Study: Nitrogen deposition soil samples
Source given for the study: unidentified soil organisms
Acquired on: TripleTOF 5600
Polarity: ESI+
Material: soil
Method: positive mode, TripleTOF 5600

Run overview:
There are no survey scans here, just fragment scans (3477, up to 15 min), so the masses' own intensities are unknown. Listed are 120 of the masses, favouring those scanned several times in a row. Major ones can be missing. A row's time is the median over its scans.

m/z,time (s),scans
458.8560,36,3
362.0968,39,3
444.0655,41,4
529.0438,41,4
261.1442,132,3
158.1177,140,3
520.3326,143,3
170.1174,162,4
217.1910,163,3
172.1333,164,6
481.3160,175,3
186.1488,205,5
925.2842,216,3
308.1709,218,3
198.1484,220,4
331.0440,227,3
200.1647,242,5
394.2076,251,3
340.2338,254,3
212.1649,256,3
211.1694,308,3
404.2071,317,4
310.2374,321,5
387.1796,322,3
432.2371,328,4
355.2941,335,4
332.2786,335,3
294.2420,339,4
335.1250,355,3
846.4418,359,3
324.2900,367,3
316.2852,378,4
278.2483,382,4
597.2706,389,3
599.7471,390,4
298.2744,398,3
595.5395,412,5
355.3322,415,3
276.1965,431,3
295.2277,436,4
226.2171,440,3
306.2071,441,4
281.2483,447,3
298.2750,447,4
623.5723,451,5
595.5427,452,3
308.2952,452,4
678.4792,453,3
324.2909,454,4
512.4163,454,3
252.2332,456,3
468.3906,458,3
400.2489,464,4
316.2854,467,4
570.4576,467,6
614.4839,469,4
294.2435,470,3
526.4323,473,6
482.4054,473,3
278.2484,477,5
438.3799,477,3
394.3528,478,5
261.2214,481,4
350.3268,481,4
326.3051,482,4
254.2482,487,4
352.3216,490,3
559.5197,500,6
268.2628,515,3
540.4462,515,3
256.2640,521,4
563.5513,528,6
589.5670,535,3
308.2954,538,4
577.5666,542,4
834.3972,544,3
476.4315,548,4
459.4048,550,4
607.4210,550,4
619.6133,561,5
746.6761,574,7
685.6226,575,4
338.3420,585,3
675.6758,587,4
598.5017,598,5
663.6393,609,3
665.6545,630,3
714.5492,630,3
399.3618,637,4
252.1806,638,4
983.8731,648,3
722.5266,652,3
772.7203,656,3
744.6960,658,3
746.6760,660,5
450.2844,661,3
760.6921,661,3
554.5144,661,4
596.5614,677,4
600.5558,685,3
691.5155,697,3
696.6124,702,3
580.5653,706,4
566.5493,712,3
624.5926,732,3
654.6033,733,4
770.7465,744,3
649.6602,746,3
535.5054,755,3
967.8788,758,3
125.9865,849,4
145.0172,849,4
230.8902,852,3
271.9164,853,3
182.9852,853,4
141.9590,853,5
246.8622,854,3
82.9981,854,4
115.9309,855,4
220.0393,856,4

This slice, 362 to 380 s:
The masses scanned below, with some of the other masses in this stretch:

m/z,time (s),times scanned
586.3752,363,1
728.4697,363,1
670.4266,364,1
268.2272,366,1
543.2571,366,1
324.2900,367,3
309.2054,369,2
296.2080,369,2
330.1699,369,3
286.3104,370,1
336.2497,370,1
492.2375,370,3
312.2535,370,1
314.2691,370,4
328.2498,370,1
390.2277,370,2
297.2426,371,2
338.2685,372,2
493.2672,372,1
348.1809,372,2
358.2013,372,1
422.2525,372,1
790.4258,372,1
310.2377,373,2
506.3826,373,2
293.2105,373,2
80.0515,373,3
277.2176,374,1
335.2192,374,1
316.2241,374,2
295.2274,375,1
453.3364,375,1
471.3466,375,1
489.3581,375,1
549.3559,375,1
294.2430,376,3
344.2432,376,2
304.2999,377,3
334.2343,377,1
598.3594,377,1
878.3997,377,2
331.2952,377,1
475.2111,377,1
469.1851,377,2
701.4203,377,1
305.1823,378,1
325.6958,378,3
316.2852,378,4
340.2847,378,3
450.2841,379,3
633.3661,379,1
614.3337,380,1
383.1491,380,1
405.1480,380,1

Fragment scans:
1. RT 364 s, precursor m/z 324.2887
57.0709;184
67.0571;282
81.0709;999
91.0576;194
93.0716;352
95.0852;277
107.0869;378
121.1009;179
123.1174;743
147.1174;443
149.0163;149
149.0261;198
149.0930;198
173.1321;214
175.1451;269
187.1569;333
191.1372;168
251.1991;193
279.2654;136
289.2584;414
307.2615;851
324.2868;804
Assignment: Tentative composition C20H38NO2+.
Annotated peaks:
57.0709 = C4H9+
81.0709 = C6H9+
93.0716 = C7H9+
95.0852 = C7H11+
107.0869 = C8H11+
121.1009 = C9H13+
123.1174 = C9H15+
147.1174 = C11H15+
173.1321 = C13H17+
251.1991 = C16H27O2+ (loss of C4H11N)
307.2615 = C20H35O2+ (loss of NH3)
324.2868 = C20H38NO2+ (precursor)

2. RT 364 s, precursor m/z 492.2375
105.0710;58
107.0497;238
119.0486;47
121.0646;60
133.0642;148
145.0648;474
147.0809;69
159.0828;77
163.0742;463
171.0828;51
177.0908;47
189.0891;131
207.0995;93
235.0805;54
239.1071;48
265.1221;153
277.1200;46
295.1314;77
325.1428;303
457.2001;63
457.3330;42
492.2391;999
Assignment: Likely formula C29H30O6 ([M+NH4]+, ion C29H34NO6+).
Annotated peaks:
105.0710 = C8H9+
107.0497 = C7H7O+
119.0486 = C8H7O+
121.0646 = C8H9O+
133.0642 = C9H9O+
145.0648 = C10H9O+
147.0809 = C10H11O+
163.0742 = C10H11O2+
177.0908 = C11H13O2+
239.1071 = C16H15O2+
265.1221 = C18H17O2+
277.1200 = C19H17O2+
295.1314 = C19H19O3+ (loss of C10H15NO3)
325.1428 = C20H21O4+ (loss of C9H13NO2)
457.2001 = C29H29O5+ (loss of H2O + NH3)
492.2391 = C29H34NO6+ (precursor)
Candidates for C29H30O6 [M+NH4]+, with the chance of each:
0.09 c1ccc(OCC2CO2)c(Cc2cccc(Cc3ccccc3OCC3CO3)c2OCC2CO2)c1
0.06 CC(c1ccc(OCC2CO2)cc1)(c1ccc(OCC2CO2)cc1)c1ccc(OCC2CO2)cc1
0.04 c1cc(OCC2CO2)ccc1Cc1ccc(Cc2ccc(OCC3CO3)cc2)c(OCC2CO2)c1
0.81 other

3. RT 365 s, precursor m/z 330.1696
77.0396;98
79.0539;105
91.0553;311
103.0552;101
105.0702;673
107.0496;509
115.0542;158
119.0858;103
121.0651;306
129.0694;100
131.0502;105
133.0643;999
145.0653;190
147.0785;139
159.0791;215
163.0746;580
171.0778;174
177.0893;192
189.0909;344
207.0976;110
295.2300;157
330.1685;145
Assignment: Formula C19H20O4, ion [M+NH4]+. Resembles 2,2`-{Methylenebis[(4,1-phenylene)oxymethylene]}bis(oxirane) (c1cc(OCC2CO2)ccc1Cc1ccc(OCC2CO2)cc1) but not peak for peak; possibly an isomer.
Annotated peaks:
77.0396 = C6H5+
79.0539 = C6H7+
91.0553 = C7H7+
103.0552 = C8H7+
107.0496 = C7H7O+
115.0542 = C9H7+
119.0858 = C9H11+
121.0651 = C8H9O+
129.0694 = C10H9+
133.0643 = C9H9O+ (loss of C10H15NO3)
145.0653 = C10H9O+ (loss of C9H15NO3)
159.0791 = C11H11O+ (loss of C8H13NO3)
163.0746 = C10H11O2+ (loss of C9H13NO2)
189.0909 = C12H13O2+ (loss of C7H11NO2)
330.1685 = C19H24NO4+ (precursor)

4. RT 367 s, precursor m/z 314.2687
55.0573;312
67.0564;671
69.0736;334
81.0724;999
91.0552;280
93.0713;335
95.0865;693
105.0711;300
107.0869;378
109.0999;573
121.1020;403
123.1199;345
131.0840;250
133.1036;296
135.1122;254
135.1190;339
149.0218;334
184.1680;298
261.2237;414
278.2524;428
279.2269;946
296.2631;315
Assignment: Composition C18H36NO3+; not identified further. This scan alone may not settle the call.

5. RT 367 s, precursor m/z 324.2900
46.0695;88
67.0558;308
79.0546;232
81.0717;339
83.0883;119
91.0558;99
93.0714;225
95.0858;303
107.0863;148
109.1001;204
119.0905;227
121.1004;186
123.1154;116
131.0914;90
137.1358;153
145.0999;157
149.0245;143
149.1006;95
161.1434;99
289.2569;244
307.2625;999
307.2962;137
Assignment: Likely formula C20H34O2 ([M+NH4]+, ion C20H38NO2+).
Annotated peaks:
67.0558 = C5H7+
79.0546 = C6H7+
91.0558 = C7H7+
93.0714 = C7H9+
95.0858 = C7H11+
107.0863 = C8H11+
109.1001 = C8H13+
121.1004 = C9H13+
145.0999 = C11H13+
307.2625 = C20H35O2+ (loss of NH3)

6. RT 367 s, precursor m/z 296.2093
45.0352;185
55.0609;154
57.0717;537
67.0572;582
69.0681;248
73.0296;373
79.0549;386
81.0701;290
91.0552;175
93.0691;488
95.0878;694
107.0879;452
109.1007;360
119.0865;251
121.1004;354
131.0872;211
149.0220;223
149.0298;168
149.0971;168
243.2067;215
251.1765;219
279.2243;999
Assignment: By mass alone: 119.0865 C9H11+, 91.0552 C7H7+, 81.0701 C6H9+, 79.0549 C6H7+, 73.0296 C3H5O2+, 45.0352 C2H5O+.

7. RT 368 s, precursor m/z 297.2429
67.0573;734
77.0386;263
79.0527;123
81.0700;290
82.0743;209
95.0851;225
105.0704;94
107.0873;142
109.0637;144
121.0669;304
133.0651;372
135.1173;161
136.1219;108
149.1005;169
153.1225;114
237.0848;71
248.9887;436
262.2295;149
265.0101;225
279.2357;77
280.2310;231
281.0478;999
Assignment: Tentative composition C18H33O3+. Much of the strong signal is not assigned to this ion.

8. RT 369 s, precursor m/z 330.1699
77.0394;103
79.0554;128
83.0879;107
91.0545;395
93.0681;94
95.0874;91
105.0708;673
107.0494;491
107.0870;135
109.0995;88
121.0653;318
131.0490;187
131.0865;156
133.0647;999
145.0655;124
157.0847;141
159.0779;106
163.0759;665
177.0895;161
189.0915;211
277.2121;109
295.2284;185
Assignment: [M+NH4]+ of C19H20O4; a weak lead is c1cc(OCC2CO2)ccc1Cc1ccc(OCC2CO2)cc1 or something close to it.
Annotated peaks:
77.0394 = C6H5+
79.0554 = C6H7+
91.0545 = C7H7+
105.0708 = C8H9+
107.0494 = C7H7O+
107.0870 = C8H11+
121.0653 = C8H9O+
131.0490 = C9H7O+ (loss of C10H17NO3)
131.0865 = C10H11+ (loss of C9H13NO4)
133.0647 = C9H9O+ (loss of C10H15NO3)
145.0655 = C10H9O+ (loss of C9H15NO3)
157.0847 = C8H13O3+ (loss of C11H11NO)
163.0759 = C10H11O2+ (loss of C9H13NO2)
177.0895 = C11H13O2+ (loss of C8H11NO2)
189.0915 = C12H13O2+ (loss of C7H11NO2)
Candidates for C19H20O4 [M+NH4]+, with the chance of each:
0.30 c1cc(OCC2CO2)ccc1Cc1ccc(OCC2CO2)cc1
0.12 c1ccc(OCC2CO2)c(Cc2ccccc2OCC2CO2)c1
0.07 c1ccc(OCC2CO2)c(Cc2ccc(OCC3CO3)cc2)c1
0.51 other

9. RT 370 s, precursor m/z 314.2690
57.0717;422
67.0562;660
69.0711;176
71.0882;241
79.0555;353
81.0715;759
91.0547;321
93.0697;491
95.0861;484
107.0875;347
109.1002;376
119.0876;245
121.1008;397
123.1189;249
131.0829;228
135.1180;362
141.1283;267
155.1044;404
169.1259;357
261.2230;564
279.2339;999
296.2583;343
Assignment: Composition C18H36NO3+; not identified further.
Annotated peaks:
69.0711 = C5H9+
79.0555 = C6H7+
81.0715 = C6H9+
91.0547 = C7H7+
93.0697 = C7H9+
95.0861 = C7H11+
109.1002 = C8H13+
121.1008 = C9H13+
135.1180 = C10H15+
141.1283 = C9H17O+ (loss of C9H19NO2)
261.2230 = C18H29O+ (loss of 2 H2O + NH3)
279.2339 = C18H31O2+ (loss of H2O + NH3)
296.2583 = C18H34NO2+ (loss of H2O)

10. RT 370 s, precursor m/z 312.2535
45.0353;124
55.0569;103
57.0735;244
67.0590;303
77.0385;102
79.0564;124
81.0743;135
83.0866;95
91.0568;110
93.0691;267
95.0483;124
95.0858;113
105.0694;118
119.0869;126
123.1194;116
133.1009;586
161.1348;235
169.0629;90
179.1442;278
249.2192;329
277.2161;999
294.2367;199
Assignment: Composition C18H34NO3+; not identified further.
Annotated peaks:
77.0385 = C6H5+
83.0866 = C6H11+
93.0691 = C7H9+
95.0483 = C6H7O+
95.0858 = C7H11+
105.0694 = C8H9+
119.0869 = C9H11+
133.1009 = C10H13+
179.1442 = C12H19O+ (loss of C6H15NO2)
249.2192 = C17H29O+ (loss of CH5NO2)
277.2161 = C18H29O2+ (loss of H2O + NH3)

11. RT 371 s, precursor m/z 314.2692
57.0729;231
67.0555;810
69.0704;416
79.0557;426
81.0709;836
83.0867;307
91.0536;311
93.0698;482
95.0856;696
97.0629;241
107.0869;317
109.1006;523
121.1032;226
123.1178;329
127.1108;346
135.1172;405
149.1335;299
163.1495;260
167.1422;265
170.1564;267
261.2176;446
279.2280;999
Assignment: Composition C18H36NO3+; not identified further.
Annotated peaks:
67.0555 = C5H7+
69.0704 = C5H9+
79.0557 = C6H7+
81.0709 = C6H9+
83.0867 = C6H11+
91.0536 = C7H7+
93.0698 = C7H9+
95.0856 = C7H11+
107.0869 = C8H11+
109.1006 = C8H13+
123.1178 = C9H15+ (loss of C9H21NO3)
127.1108 = C8H15O+ (loss of C10H21NO2)
135.1172 = C10H15+
149.1335 = C11H17+
163.1495 = C12H19+
167.1422 = C11H19O+ (loss of C7H17NO2)

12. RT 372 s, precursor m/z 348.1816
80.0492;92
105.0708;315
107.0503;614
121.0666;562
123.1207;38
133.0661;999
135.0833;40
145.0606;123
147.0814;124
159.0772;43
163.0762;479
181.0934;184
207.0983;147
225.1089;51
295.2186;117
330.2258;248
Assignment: Likely formula C19H22O5 ([M+NH4]+, ion C19H26NO5+).
Annotated peaks:
105.0708 = C8H9+
107.0503 = C7H7O+
133.0661 = C9H9O+
147.0814 = C10H11O+
163.0762 = C10H11O2+ (loss of C9H15NO3)

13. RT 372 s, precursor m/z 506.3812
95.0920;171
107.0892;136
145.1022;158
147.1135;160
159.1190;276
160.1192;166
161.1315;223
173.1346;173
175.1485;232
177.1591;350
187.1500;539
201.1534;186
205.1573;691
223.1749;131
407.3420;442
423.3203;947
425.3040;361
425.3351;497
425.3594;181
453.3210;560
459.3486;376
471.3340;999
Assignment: Tentative composition C30H52NO5+.

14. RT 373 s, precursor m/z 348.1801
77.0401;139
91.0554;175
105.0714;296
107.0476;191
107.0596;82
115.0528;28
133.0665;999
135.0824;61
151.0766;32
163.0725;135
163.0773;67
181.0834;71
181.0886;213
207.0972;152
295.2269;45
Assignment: Composition C19H26NO5+; not identified further.
Annotated peaks:
77.0401 = C6H5+
91.0554 = C7H7+
105.0714 = C8H9+
133.0665 = C9H9O+

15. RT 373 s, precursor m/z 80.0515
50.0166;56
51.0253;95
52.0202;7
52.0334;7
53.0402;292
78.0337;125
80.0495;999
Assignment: Composition C5H6N+; not identified further.
Annotated peaks:
53.0402 = C4H5+ (loss of HCN)
80.0495 = C5H6N+ (precursor)

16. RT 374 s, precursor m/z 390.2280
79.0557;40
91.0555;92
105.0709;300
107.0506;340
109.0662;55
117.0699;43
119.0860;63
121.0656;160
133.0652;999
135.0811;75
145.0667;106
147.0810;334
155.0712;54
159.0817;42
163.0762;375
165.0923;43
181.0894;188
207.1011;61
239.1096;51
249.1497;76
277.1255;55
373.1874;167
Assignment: Composition C22H32NO5+; not identified further.
Annotated peaks:
79.0557 = C6H7+
91.0555 = C7H7+
105.0709 = C8H9+
107.0506 = C7H7O+
109.0662 = C7H9O+
117.0699 = C9H9+
119.0860 = C9H11+
121.0656 = C8H9O+
133.0652 = C9H9O+
135.0811 = C9H11O+
147.0810 = C10H11O+
155.0712 = C8H11O3+
159.0817 = C11H11O+
163.0762 = C10H11O2+
165.0923 = C10H13O2+
207.1011 = C12H15O3+ (loss of C10H17NO2)
249.1497 = C15H21O3+ (loss of C7H11NO2)

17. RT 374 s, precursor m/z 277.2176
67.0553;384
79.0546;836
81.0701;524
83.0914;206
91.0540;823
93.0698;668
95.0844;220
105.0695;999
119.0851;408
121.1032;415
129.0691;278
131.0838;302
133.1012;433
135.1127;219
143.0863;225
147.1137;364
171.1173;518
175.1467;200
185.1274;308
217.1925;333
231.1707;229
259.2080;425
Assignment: Tentative composition C18H29O2+. This scan alone may not settle the call.
Annotated peaks:
67.0553 = C5H7+
79.0546 = C6H7+ (loss of C12H22O2)
81.0701 = C6H9+ (loss of C12H20O2)
91.0540 = C7H7+ (loss of C11H22O2)
93.0698 = C7H9+ (loss of C11H20O2)
95.0844 = C7H11+ (loss of C11H18O2)
105.0695 = C8H9+ (loss of C10H20O2)
119.0851 = C9H11+ (loss of C9H18O2)
129.0691 = C10H9+
133.1012 = C10H13+ (loss of C8H16O2)
143.0863 = C11H11+
175.1467 = C13H19+ (loss of C5H10O2)
259.2080 = C18H27O+ (loss of H2O)

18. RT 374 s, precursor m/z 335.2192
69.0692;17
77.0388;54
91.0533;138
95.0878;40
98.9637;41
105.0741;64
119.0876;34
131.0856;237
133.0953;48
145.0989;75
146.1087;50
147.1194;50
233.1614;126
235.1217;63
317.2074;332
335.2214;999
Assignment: Tentative composition C18H32NaO4+. Another ion of the same compound would help confirm this.
Annotated peaks:
69.0692 = C5H9+
77.0388 = C6H5+
131.0856 = C10H11+
317.2074 = C18H30NaO3+ (loss of H2O)
335.2214 = C18H32NaO4+ (precursor)

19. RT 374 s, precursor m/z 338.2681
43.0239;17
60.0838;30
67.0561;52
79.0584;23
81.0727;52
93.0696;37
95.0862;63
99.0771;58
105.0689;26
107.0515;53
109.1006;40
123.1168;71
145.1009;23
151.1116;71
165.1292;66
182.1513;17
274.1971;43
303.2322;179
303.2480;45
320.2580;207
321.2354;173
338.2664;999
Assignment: Composition C20H36NO3+; not identified further.
Annotated peaks:
93.0696 = C7H9+
95.0862 = C7H11+
105.0689 = C8H9+
109.1006 = C8H13+
123.1168 = C9H15+
145.1009 = C11H13+
151.1116 = C10H15O+ (loss of C10H21NO2)
165.1292 = C11H17O+ (loss of C9H19NO2)
303.2322 = C20H31O2+ (loss of H2O + NH3)
320.2580 = C20H34NO2+ (loss of H2O)
338.2664 = C20H36NO3+ (precursor)

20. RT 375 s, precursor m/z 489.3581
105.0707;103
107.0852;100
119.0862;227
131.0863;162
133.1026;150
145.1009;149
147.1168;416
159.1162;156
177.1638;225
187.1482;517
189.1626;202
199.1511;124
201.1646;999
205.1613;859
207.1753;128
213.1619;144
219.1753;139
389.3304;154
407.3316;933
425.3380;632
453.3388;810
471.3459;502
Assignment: [M+H]+ of C30H48O5: euscaphic acid, CC1CCC2(C(=O)O)CCC3(C)C(=CCC4C5(C)CC(O)C(O)C(C)(C)C5CCC43C)C2C1(C)O, or an isomer much like it. Class: Prenol lipids.
Annotated peaks:
105.0707 = C8H9+
107.0852 = C8H11+
119.0862 = C9H11+
131.0863 = C10H11+
133.1026 = C10H13+
145.1009 = C11H13+
147.1168 = C11H15+
159.1162 = C12H15+
177.1638 = C13H21+
187.1482 = C14H19+
189.1626 = C14H21+
201.1646 = C15H21+
207.1753 = C14H23O+
219.1753 = C15H23O+
389.3304 = C22H45O5+ (loss of C8H4)
407.3316 = C29H43O+
425.3380 = C29H45O2+ (loss of CH2O2 + H2O)
453.3388 = C30H45O3+ (loss of 2 H2O)
471.3459 = C30H47O4+ (loss of H2O)
Candidates for C30H48O5 [M+H]+, with the chance of each:
0.48 euscaphic acid, CC1CCC2(C(=O)O)CCC3(C)C(=CCC4C5(C)CC(O)C(O)C(C)(C)C5CCC43C)C2C1(C)O
0.07 arjunic acid, CC1(C)CCC2(C(=O)O)CCC3(C)C(=CCC4C5(C)CC(O)C(O)C(C)(C)C5CCC43C)C2C1O
0.04 CC(C(=O)O)C1(O)CCC2C3=CCC4C5(C)CC(O)C(O)C(C)(C)C5CCC4(C)C3(C)CCC21C
0.04 CC1(C)CCC2(C(=O)O)CCC3(C)C(=CCC4C5(C)CC(O)C(O)C(C)(C)C5CCC43C)C2(O)C1
0.37 other

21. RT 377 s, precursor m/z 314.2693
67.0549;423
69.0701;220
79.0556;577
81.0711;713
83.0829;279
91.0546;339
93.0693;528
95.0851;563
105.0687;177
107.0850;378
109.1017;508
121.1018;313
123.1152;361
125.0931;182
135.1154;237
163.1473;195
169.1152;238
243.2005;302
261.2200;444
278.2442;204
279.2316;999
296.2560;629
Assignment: Composition C18H36NO3+; not identified further.
Annotated peaks:
67.0549 = C5H7+
69.0701 = C5H9+
79.0556 = C6H7+
81.0711 = C6H9+
91.0546 = C7H7+
93.0693 = C7H9+
95.0851 = C7H11+
105.0687 = C8H9+
107.0850 = C8H11+
109.1017 = C8H13+
121.1018 = C9H13+
135.1154 = C10H15+
163.1473 = C12H19+
261.2200 = C18H29O+ (loss of 2 H2O + NH3)
279.2316 = C18H31O2+ (loss of H2O + NH3)
296.2560 = C18H34NO2+ (loss of H2O)

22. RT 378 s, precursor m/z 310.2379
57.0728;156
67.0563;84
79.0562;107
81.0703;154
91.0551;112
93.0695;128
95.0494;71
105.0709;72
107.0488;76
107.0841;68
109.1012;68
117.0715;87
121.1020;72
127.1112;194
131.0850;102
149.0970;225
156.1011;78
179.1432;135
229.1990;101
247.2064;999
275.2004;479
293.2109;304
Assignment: Composition C18H32NO3+; not identified further.
Annotated peaks:
81.0703 = C6H9+
91.0551 = C7H7+
93.0695 = C7H9+
95.0494 = C6H7O+
105.0709 = C8H9+
107.0488 = C7H7O+
107.0841 = C8H11+
109.1012 = C8H13+
117.0715 = C9H9+
121.1020 = C9H13+ (loss of C9H19NO3)
127.1112 = C8H15O+ (loss of C10H17NO2)
131.0850 = C10H11+
149.0970 = C10H13O+ (loss of C8H19NO2)
156.1011 = C8H14NO2+ (loss of C10H18O)
179.1432 = C12H19O+ (loss of C6H13NO2)
247.2064 = C17H27O+ (loss of CH5NO2)
275.2004 = C18H27O2+ (loss of H2O + NH3)
293.2109 = C18H29O3+ (loss of NH3)

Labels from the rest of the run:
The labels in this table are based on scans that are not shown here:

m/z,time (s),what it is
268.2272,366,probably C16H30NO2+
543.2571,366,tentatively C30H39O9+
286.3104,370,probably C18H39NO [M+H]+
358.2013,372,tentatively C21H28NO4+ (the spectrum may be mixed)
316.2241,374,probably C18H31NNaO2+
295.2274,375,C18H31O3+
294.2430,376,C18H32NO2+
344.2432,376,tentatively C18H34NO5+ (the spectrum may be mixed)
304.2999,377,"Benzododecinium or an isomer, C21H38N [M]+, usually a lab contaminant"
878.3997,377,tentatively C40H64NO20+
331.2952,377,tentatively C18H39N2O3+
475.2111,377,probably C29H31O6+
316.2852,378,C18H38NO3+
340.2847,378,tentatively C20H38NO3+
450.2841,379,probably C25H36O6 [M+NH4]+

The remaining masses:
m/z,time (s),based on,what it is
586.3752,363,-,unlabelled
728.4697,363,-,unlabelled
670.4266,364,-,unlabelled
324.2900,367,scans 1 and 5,probably C20H34O2 [M+NH4]+
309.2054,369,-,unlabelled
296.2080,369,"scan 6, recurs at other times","unlabelled (perhaps background, or a peak's tail)"
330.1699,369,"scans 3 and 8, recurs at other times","tentatively 2,2`-{Methylenebis[(4,1-phenylene)oxymethylene]}bis(oxirane) or an isomer, C19H20O4 [M+NH4]+, usually a lab contaminant (perhaps background, or a peak's tail)"
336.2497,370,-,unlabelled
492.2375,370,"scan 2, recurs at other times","probably C29H30O6 [M+NH4]+ (perhaps background, or a peak's tail)"
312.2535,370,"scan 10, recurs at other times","C18H34NO3+ (perhaps background, or a peak's tail)"
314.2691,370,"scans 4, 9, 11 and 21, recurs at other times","probably C18H36NO3+ (perhaps background, or a peak's tail)"
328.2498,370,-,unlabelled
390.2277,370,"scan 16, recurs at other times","C22H32NO5+ (perhaps background, or a peak's tail)"
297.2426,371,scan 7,tentatively C18H33O3+ (the spectrum may be mixed)
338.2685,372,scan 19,C20H36NO3+
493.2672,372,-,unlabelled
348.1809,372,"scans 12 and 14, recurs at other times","probably C19H22O5 [M+NH4]+ (perhaps background, or a peak's tail)"
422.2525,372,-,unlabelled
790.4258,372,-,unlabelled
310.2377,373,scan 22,C18H32NO3+
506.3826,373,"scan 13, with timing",probably [M+NH4]+ of the molecule that gives 489.3581 (euscaphic acid or an isomer)
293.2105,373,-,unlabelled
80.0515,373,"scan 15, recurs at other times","C5H6N+ (perhaps background, or a peak's tail)"
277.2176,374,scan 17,tentatively C18H29O2+
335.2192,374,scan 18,tentatively C18H32NaO4+
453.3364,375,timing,probably [M+H-2H2O]+ of the molecule that gives 489.3581 (euscaphic acid or an isomer)
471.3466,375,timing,probably [M+H-H2O]+ of the molecule that gives 489.3581 (euscaphic acid or an isomer)
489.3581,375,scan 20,"euscaphic acid or an isomer, C30H48O5 [M+H]+"
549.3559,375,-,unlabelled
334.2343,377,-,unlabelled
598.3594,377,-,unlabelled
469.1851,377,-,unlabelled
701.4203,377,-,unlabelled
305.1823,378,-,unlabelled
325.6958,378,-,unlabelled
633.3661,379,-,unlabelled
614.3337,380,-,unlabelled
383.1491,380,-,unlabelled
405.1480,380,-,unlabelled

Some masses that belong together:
- At 375 s, 4 masses probably come from one molecule, euscaphic acid or an isomer (C30H48O5): 489.3581 [M+H]+, 506.3826 [M+NH4]+, 471.3466 [M+H-H2O]+ and 453.3364 [M+H-2H2O]+.